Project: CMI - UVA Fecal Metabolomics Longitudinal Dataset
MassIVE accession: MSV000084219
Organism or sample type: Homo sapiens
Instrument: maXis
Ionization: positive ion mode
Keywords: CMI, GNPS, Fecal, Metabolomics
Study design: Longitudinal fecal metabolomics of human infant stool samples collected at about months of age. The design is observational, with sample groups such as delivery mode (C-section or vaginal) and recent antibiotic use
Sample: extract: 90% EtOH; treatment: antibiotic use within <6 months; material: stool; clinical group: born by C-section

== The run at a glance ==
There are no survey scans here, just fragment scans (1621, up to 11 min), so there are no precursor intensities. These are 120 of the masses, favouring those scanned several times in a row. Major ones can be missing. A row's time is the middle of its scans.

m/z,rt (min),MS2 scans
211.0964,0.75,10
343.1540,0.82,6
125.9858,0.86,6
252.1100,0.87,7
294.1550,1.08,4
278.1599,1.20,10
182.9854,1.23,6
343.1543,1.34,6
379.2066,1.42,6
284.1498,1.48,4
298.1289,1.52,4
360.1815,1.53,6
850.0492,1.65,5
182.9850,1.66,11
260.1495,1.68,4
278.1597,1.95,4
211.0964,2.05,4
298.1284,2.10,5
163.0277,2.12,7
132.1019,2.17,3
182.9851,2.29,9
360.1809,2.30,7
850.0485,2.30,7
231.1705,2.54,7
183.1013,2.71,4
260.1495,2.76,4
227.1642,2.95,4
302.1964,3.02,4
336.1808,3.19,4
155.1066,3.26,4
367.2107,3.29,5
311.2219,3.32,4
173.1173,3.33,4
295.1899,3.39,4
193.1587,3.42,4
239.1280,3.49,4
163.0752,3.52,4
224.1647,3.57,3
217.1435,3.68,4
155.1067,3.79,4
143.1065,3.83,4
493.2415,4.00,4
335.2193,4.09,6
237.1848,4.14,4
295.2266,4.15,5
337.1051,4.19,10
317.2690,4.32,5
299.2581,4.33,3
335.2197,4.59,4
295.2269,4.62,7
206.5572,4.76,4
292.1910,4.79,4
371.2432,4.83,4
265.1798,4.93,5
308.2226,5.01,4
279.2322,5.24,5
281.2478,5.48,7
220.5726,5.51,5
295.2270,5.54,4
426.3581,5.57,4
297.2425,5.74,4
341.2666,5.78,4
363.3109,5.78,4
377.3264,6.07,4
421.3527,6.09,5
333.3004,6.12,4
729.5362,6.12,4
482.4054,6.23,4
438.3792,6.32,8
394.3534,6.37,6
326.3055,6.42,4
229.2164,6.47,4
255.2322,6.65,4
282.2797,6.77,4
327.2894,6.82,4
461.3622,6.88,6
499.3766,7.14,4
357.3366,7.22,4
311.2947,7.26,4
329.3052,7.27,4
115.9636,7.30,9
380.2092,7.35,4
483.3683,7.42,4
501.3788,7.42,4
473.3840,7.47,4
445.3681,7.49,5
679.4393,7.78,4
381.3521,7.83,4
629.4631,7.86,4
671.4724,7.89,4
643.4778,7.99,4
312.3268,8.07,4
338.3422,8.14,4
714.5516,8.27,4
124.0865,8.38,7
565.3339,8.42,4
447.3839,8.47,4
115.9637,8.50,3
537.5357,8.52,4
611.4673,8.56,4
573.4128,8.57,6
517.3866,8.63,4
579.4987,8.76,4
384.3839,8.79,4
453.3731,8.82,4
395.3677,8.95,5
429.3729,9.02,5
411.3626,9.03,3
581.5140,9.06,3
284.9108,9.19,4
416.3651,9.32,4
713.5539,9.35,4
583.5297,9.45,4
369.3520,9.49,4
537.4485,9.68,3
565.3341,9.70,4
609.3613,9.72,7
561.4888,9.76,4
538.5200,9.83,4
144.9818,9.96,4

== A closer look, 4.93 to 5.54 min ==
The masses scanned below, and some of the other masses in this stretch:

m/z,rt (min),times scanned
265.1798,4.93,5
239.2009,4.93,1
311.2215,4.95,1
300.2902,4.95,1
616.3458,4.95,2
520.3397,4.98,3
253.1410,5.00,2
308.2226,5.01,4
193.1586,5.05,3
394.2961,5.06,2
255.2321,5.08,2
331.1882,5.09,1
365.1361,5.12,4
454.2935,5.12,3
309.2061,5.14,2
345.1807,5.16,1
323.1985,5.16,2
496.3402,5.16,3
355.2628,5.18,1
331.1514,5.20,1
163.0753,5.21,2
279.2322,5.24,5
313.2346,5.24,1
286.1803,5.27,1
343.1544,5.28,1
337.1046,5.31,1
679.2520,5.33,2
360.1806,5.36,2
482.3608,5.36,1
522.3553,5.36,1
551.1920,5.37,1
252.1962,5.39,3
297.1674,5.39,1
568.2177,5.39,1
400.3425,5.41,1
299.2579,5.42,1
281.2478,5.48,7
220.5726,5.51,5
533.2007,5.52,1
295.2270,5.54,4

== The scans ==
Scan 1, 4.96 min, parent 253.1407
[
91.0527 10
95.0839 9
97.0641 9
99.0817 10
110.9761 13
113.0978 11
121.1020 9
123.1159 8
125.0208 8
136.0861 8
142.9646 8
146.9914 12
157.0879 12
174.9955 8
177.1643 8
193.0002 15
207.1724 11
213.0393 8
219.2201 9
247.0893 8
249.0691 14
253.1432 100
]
Low-mass fragments fit 97.0641 C6H9O+. No formula scored well. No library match.

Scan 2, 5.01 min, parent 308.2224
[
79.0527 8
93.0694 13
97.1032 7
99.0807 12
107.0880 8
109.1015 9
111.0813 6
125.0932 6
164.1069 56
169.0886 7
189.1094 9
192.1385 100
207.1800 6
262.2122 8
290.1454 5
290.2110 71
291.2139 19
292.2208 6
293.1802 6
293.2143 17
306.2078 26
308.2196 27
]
C18H30NO3+; most likely C18H29NO3 as [M+H]+. No structure assigned. This scan alone may not settle the call. Confidence 0.75.
Structure candidates for C18H29NO3 [M+H]+, most likely first:
- O=C(O)CC1(CN2CC3(CCCCC3)CC2=O)CCCCC1: 0.35
- other: 0.65
Peak formulas, by exact mass:
- 93.0694 = C7H9+
- 99.0807 = C6H11O+
- 109.1015 = C8H13+
- 164.1069 = C10H14NO+
- 192.1385 = C12H18NO+
- 290.2110 = C18H28NO2+
- 308.2196 = C18H30NO3+ (precursor)

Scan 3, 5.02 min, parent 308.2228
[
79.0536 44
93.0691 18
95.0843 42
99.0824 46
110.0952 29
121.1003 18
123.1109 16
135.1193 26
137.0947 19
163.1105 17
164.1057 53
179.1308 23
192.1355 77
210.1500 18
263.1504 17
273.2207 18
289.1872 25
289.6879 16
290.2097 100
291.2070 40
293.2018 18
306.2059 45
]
Best ion formula, uncertain: C18H30NO3+.

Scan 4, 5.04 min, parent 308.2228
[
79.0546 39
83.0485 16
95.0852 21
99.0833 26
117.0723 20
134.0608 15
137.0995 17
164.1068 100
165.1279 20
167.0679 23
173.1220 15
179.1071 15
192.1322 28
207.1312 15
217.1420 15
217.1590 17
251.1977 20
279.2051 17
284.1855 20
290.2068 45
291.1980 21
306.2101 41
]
Best ion formula, uncertain: C18H30NO3+. Some main peaks are unassigned, so the spectrum may be mixed.

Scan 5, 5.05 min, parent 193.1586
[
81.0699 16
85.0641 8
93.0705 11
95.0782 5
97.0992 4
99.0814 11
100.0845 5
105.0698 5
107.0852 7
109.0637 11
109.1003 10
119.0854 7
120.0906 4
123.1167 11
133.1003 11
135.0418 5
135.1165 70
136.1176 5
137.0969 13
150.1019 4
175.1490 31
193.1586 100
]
The ion is C13H21O+. Confidence 1.00.
Structure candidates for C13H20O [M+H]+, most likely first:
- Ionone, CC(=O)C=CC1C(C)=CCCC1(C)C: 0.25
- beta-ionone, CC(=O)C=CC1=C(C)CCCC1(C)C: 0.14
- pseudoionone, CC(=O)C=CC=C(C)CCC=C(C)C: 0.07
- Cycloionone, CC1=CC=C2C(C)(C)CCCC2(C)O1: 0.07
- CC(=O)CCC1=C(C)C=CCC1(C)C: 0.05
- other: 0.42
Peak formulas, by exact mass:
- 81.0699 = C6H9+
- 85.0641 = C5H9O+
- 93.0705 = C7H9+
- 105.0698 = C8H9+
- 107.0852 = C8H11+
- 109.0637 = C7H9O+
- 109.1003 = C8H13+
- 119.0854 = C9H11+
- 123.1167 = C9H15+
- 133.1003 = C10H13+
- 135.1165 = C10H15+
- 193.1586 = C13H21O+ (precursor)

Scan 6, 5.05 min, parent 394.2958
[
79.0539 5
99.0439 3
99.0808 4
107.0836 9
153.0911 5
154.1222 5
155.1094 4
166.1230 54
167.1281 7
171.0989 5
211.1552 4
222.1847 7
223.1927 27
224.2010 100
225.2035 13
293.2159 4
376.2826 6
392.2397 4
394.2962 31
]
The ion is C23H40NO4+. Confidence 0.92.
Peak formulas, by exact mass:
- 79.0539 = C6H7+
- 99.0808 = C6H11O+
- 153.0911 = C9H13O2+
- 154.1222 = C9H16NO+
- 166.1230 = C10H16NO+
- 222.1847 = C14H24NO+
- 224.2010 = C14H26NO+
- 394.2962 = C23H40NO4+ (precursor)

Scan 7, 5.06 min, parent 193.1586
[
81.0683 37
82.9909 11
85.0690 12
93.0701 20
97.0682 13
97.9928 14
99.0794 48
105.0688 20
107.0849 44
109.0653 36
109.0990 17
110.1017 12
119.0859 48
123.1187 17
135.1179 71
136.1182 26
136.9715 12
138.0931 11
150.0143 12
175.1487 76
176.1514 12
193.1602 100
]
Losses from the precursor: H2O to 175.1487. Low-mass fragments fit 107.0849 C8H11+, 93.0701 C7H9+. No formula scored well. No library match.

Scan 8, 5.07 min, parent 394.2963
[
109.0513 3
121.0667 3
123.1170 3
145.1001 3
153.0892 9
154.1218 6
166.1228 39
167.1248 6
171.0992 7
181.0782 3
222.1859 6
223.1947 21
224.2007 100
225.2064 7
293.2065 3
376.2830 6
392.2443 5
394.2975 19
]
Best ion formula, uncertain: C23H40NO4+. This scan alone may not settle the call. Confidence 0.90.
Peak formulas, by exact mass:
- 154.1218 = C9H16NO+
- 166.1228 = C10H16NO+
- 224.2007 = C14H26NO+
- 376.2830 = C23H38NO3+
- 394.2975 = C23H40NO4+ (precursor)

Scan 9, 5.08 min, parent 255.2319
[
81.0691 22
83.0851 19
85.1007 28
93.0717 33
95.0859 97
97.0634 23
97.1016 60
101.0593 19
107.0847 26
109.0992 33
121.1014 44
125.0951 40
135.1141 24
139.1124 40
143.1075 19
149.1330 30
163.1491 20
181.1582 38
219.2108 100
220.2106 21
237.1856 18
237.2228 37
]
The ion is C16H31O2+. Confidence 1.00.
Peak formulas, by exact mass:
- 81.0691 = C6H9+
- 83.0851 = C6H11+
- 85.1007 = C6H13+
- 95.0859 = C7H11+
- 97.1016 = C7H13+
- 101.0593 = C5H9O2+
- 107.0847 = C8H11+
- 121.1014 = C9H13+
- 125.0951 = C8H13O+
- 139.1124 = C9H15O+
- 181.1582 = C12H21O+
- 219.2108 = C16H27+

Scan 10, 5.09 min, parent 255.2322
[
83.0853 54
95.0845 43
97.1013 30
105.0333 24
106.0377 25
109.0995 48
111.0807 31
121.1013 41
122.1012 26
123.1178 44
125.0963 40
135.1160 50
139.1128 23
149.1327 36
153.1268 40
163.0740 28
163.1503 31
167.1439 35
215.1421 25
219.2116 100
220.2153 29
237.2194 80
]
The ion is C16H31O2+.

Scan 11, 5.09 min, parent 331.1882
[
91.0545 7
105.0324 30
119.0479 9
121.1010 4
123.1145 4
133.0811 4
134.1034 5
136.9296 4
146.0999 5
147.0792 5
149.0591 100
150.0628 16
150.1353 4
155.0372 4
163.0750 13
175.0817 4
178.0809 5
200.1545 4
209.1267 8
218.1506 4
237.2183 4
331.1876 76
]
Tentatively 2-(2-heptoxyethoxy)ethyl benzoate, CCCCCCCOCCOCCOC(=O)c1ccccc1 (C18H28O4, [M+Na]+). This scan alone may not settle the call. Confidence 0.53.
Structure candidates for C18H28O4 [M+Na]+, most likely first:
- 2-(2-heptoxyethoxy)ethyl benzoate, CCCCCCCOCCOCCOC(=O)c1ccccc1: 0.53
- other: 0.47
Peak formulas, by exact mass:
- 91.0545 = C7H7+
- 105.0324 = C7H5O+
- 147.0792 = C10H11O+
- 149.0591 = C9H9O2+
- 163.0750 = C10H11O2+
- 331.1876 = C18H28NaO4+ (precursor)

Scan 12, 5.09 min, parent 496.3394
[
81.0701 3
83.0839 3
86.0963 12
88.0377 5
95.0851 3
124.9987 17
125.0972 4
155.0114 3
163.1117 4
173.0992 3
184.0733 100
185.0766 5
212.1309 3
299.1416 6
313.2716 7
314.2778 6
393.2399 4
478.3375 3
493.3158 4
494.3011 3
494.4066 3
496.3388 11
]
The ion is C24H51NO7P+. Confidence 0.99. Likely class: Glycerophospholipids.
Peak formulas, by exact mass:
- 86.0963 = C5H12N+
- 124.9987 = C2H6O4P+
- 184.0733 = C5H15NO4P+
- 393.2399 = C19H38O6P+
- 496.3388 = C24H51NO7P+ (precursor)

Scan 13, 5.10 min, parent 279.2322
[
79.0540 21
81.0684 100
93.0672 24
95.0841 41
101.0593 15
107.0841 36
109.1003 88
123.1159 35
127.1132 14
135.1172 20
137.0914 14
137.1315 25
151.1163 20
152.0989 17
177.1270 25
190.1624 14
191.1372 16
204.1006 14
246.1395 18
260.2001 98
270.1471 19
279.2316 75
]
The ion is C18H31O2+. Some main peaks are unassigned, so the spectrum may be mixed.

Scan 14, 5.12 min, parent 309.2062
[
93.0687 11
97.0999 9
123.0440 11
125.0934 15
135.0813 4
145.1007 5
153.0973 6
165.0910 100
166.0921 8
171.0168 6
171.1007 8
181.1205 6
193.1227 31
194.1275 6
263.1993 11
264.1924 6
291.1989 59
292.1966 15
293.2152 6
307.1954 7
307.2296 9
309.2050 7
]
Comes out with scan 11, and the two masses fit one molecule, C18H28O4, as [M+Na]+ there and [M+H]+ here. So this ion is probably C18H29O4+.
Peak formulas, by exact mass:
- 123.0440 = C7H7O2+
- 145.1007 = C11H13+
- 165.0910 = C10H13O2+
- 171.1007 = C9H15O3+
- 193.1227 = C12H17O2+
- 263.1993 = C17H27O2+
- 309.2050 = C18H29O4+ (precursor)

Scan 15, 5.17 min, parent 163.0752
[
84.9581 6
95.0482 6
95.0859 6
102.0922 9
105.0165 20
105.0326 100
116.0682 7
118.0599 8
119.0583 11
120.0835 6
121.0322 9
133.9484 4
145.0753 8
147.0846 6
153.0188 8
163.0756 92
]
Best ion formula, uncertain: C10H11O2+. Confidence 0.79.
Peak formulas, by exact mass:
- 95.0482 = C6H7O+
- 105.0326 = C7H5O+
- 163.0756 = C10H11O2+ (precursor)

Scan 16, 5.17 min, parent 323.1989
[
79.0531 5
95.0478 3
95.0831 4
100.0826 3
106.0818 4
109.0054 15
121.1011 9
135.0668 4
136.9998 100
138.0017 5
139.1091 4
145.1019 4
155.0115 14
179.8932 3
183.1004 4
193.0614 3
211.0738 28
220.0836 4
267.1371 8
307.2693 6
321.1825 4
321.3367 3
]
Low-mass fragments fit 121.1011 C9H13+. Ranked ion formulas (unconfirmed): C15H32O5P+, score 0.10. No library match.

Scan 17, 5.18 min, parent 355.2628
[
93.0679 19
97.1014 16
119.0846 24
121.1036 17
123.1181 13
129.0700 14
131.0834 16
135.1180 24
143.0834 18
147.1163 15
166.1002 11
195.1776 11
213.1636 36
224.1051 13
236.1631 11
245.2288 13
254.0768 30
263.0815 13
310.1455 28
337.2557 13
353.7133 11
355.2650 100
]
Low-mass fragments fit 147.1163 C11H15+, 129.0700 C10H9+, 97.1014 C7H13+. No formula scored well. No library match.

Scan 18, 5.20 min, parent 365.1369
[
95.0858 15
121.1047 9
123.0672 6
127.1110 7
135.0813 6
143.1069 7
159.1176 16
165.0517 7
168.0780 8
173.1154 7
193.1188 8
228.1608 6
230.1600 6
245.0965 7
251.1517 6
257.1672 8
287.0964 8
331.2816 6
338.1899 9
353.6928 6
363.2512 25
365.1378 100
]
Low-mass fragments fit 143.1069 C8H15O2+, 95.0858 C7H11+. No formula scored well. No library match.

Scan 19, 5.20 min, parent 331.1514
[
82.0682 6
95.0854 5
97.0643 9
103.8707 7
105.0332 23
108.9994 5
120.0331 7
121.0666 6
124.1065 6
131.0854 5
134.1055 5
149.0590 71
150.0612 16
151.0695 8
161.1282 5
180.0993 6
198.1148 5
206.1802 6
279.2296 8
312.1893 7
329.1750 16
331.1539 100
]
Low-mass fragments fit 161.1282 C7H17N2O2+, 131.0854 C10H11+, 97.0643 C6H9O+, 95.0854 C7H11+. Ranked ion formulas (unconfirmed): C15H19N6O3+, score 0.10. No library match.

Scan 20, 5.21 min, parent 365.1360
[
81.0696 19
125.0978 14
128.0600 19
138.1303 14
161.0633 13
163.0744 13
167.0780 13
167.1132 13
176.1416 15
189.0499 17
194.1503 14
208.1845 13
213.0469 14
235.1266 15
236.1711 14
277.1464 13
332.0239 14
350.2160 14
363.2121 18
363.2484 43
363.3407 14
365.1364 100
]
The ion is C20H22NaO5+. This ion alone may not settle the call. Some main peaks are unassigned, so the spectrum may be mixed.

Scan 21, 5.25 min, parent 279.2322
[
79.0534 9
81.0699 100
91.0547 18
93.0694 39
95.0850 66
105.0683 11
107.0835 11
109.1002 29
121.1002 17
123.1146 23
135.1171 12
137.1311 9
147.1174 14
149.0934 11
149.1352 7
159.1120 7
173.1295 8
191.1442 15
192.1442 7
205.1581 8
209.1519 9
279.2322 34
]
Likely the lipid FA 18:3 (C18H30O2, [M+H]+). Confidence 0.80.
Peak formulas, by exact mass:
- 79.0534 = C6H7+
- 81.0699 = C6H9+
- 91.0547 = C7H7+
- 93.0694 = C7H9+
- 95.0850 = C7H11+
- 109.1002 = C8H13+
- 121.1002 = C9H13+
- 135.1171 = C10H15+
- 147.1174 = C11H15+
- 205.1581 = C14H21O+
- 279.2322 = C18H31O2+ (precursor)

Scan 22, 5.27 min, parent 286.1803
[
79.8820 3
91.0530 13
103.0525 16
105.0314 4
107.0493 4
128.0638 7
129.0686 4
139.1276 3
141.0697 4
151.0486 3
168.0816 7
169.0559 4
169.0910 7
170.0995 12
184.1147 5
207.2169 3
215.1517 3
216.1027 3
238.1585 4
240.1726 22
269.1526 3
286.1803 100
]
Best ion formula, uncertain: C18H24NO2+.

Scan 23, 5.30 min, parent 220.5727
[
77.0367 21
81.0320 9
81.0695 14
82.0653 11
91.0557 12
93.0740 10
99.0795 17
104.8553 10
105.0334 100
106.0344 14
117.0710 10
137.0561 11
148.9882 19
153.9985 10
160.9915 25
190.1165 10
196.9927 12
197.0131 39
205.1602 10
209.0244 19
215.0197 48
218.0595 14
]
No formula scored well. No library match.

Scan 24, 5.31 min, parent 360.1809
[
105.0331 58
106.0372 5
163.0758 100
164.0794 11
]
[M+NH4]+ of C20H22O5; probably Di(propylene glycol) dibenzoate, CC(COCC(C)OC(=O)c1ccccc1)OC(=O)c1ccccc1 or a near isomer. Confidence 0.83.
Structure candidates for C20H22O5 [M+NH4]+, most likely first:
- Di(propylene glycol) dibenzoate, CC(COCC(C)OC(=O)c1ccccc1)OC(=O)c1ccccc1: 0.31
- 2-(2-benzoyloxypropoxy)propyl benzoate, CC(COC(=O)c1ccccc1)OCC(C)OC(=O)c1ccccc1: 0.14
- 2-(1-benzoyloxypropan-2-yloxy)propyl benzoate, CC(COC(=O)c1ccccc1)OC(C)COC(=O)c1ccccc1: 0.06
- 3-(3-benzoyloxypropoxy)propyl benzoate, O=C(OCCCOCCCOC(=O)c1ccccc1)c1ccccc1: 0.04
- other: 0.45
Peak formulas, by exact mass:
- 105.0331 = C7H5O+
- 163.0758 = C10H11O2+

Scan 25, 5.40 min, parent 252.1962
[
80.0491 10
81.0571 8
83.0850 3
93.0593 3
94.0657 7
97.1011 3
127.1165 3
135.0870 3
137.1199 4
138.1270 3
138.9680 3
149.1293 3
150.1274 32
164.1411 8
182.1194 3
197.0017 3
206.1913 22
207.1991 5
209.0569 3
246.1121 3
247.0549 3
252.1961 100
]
The ion is C15H26NO2+. Confidence 0.98.
Peak formulas, by exact mass:
- 80.0491 = C5H6N+
- 83.0850 = C6H11+
- 94.0657 = C6H8N+
- 97.1011 = C7H13+
- 138.1270 = C9H16N+
- 150.1274 = C10H16N+
- 252.1961 = C15H26NO2+ (precursor)

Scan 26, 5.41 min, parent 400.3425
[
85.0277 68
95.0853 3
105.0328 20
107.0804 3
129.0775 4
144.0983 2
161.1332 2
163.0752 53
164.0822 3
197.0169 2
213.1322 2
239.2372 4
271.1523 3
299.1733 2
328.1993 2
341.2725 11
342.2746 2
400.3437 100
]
The ion is C23H46NO4+. Confidence 1.00.
Peak formulas, by exact mass:
- 85.0277 = C4H5O2+
- 95.0853 = C7H11+
- 105.0328 = C7H5O+
- 163.0752 = C10H11O2+
- 239.2372 = C16H31O+
- 400.3437 = C23H46NO4+ (precursor)

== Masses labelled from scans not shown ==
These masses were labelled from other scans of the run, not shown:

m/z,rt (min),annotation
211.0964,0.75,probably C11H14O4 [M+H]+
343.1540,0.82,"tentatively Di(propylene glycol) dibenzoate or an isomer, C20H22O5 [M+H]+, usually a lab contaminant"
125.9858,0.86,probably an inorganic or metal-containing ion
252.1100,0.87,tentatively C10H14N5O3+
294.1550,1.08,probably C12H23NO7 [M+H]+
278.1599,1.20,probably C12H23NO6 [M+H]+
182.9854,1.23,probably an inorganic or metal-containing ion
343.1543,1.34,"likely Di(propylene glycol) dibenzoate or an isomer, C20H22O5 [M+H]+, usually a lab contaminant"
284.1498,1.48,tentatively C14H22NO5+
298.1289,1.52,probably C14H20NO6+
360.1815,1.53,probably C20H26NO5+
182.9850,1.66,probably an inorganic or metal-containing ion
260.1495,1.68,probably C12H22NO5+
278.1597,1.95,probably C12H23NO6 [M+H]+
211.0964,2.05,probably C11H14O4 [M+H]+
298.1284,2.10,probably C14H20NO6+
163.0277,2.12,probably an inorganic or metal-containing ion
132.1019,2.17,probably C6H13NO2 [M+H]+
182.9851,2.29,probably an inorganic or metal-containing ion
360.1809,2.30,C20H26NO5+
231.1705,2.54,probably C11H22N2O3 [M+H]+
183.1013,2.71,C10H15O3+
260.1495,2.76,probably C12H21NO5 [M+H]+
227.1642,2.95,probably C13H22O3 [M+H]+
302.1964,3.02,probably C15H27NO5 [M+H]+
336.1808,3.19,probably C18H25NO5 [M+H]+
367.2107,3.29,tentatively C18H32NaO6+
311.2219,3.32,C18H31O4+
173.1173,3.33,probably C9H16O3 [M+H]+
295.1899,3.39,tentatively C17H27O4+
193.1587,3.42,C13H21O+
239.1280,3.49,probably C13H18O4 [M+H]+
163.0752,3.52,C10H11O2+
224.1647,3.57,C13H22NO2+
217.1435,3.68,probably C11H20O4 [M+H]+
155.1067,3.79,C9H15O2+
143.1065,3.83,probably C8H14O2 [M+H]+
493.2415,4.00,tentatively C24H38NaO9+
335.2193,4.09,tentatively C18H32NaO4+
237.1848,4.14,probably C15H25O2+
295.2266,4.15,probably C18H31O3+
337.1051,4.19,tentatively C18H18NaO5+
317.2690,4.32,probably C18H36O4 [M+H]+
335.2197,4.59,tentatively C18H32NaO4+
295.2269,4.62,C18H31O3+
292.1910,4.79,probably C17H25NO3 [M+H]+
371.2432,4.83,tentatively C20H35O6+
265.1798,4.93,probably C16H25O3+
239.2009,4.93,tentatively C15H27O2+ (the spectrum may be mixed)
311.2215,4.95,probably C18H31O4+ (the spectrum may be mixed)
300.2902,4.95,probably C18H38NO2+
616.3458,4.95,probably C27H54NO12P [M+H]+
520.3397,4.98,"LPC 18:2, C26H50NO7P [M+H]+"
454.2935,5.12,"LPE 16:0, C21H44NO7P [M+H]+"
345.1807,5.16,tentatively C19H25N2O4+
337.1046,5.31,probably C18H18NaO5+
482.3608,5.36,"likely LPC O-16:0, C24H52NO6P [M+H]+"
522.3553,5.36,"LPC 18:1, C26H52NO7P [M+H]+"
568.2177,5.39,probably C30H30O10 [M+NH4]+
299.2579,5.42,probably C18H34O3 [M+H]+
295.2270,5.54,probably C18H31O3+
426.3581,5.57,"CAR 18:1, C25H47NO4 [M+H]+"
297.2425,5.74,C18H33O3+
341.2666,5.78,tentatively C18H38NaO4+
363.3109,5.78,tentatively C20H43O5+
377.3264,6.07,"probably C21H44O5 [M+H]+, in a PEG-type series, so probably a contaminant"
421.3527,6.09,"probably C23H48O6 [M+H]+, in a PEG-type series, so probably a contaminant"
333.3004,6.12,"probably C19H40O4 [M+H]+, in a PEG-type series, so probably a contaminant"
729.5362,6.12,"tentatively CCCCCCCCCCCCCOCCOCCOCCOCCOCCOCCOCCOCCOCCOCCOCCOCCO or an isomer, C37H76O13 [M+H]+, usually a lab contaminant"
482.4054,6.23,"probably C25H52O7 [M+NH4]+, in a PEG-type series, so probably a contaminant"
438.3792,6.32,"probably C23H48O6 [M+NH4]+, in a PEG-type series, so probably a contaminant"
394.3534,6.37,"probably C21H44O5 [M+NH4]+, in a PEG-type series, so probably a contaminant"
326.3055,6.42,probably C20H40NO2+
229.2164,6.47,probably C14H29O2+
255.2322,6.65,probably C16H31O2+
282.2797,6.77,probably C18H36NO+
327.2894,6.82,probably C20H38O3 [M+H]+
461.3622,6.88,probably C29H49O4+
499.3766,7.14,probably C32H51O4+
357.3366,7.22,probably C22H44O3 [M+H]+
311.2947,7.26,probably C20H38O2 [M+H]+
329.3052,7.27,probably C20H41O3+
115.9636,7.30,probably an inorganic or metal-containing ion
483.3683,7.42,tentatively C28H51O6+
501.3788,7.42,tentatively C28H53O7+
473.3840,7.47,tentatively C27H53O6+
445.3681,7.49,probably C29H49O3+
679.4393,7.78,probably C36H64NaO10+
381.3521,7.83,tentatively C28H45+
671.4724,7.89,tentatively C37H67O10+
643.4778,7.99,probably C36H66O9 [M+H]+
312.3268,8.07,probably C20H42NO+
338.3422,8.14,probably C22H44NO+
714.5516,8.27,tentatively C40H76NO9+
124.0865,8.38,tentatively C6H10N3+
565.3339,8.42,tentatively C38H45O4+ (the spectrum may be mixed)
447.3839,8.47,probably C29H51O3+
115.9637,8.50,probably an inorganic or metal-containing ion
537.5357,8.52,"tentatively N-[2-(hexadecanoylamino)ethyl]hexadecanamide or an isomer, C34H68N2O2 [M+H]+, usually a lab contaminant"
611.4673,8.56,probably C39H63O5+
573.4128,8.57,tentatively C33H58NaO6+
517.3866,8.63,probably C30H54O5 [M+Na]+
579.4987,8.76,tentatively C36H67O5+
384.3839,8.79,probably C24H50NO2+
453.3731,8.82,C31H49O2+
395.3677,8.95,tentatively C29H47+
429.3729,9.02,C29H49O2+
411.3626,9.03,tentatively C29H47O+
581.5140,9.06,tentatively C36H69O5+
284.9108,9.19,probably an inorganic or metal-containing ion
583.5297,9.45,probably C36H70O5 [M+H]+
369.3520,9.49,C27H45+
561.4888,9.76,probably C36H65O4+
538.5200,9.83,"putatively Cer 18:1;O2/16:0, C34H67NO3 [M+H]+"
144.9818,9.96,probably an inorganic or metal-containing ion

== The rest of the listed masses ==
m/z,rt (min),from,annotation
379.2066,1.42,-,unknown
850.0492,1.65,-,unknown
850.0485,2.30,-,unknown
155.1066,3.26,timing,probably [M+H-H2O]+ of the molecule that gives 173.1173 (C9H16O3)
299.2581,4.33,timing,probably [M+H-H2O]+ of the molecule that gives 317.2690 (C18H36O4)
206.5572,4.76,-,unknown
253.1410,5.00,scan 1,unknown
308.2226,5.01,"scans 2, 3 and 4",probably C18H29NO3 [M+H]+
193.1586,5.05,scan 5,C13H21O+
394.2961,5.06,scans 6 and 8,C23H40NO4+
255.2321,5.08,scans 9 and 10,C16H31O2+
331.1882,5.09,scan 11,"tentatively 2-(2-heptoxyethoxy)ethyl benzoate, C18H28O4 [M+Na]+, usually a lab contaminant"
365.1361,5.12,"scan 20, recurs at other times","probably C20H22NaO5+ (the spectrum may be mixed) (perhaps background, or a peak's tail)"
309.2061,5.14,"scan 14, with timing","probably [M+H]+ of the molecule that gives 331.1882 (tentatively 2-(2-heptoxyethoxy)ethyl benzoate), usually a lab contaminant"
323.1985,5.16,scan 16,unknown
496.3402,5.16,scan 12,C24H51NO7P+
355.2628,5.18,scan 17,unknown
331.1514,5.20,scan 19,unknown
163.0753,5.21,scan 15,tentatively C10H11O2+
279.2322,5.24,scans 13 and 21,"likely FA 18:3, C18H30O2 [M+H]+"
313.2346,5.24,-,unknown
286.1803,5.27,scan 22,tentatively C18H24NO2+
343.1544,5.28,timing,"probably [M+H]+ of the molecule that gives 360.1806 (likely Di(propylene glycol) dibenzoate or an isomer), usually a lab contaminant"
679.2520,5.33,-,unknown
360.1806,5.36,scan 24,"likely Di(propylene glycol) dibenzoate or an isomer, C20H22O5 [M+NH4]+, usually a lab contaminant"
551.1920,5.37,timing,probably [M+H]+ of the molecule that gives 568.2177 (C30H30O10)
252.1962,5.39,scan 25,C15H26NO2+
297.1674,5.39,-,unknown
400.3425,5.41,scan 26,C23H46NO4+
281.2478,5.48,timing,probably [M+H-H2O]+ of the molecule that gives 299.2579 (C18H34O3)
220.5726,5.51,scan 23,unknown
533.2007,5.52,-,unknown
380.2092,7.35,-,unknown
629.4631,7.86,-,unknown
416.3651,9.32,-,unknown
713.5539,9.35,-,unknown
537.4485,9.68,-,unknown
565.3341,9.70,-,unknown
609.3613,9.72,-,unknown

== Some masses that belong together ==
- At 3.33 min, 2 masses probably come from one molecule, C9H16O3: 173.1173 [M+H]+ and 155.1066 [M+H-H2O]+.
- At 4.32 min, 2 masses probably come from one molecule, C18H36O4: 317.2690 [M+H]+ and 299.2581 [M+H-H2O]+.
- At 5.09 min, 2 masses probably come from one molecule, tentatively 2-(2-heptoxyethoxy)ethyl benzoate (C18H28O4), usually a lab contaminant: 331.1882 [M+Na]+ and 309.2061 [M+H]+.
- At 5.36 min, 2 masses probably come from one molecule, likely Di(propylene glycol) dibenzoate or an isomer (C20H22O5), usually a lab contaminant: 360.1806 [M+NH4]+ and 343.1544 [M+H]+.
- At 5.39 min, 2 masses probably come from one molecule, C30H30O10: 568.2177 [M+NH4]+ and 551.1920 [M+H]+.
- At 5.42 min, 2 masses probably come from one molecule, C18H34O3: 299.2579 [M+H]+ and 281.2478 [M+H-H2O]+.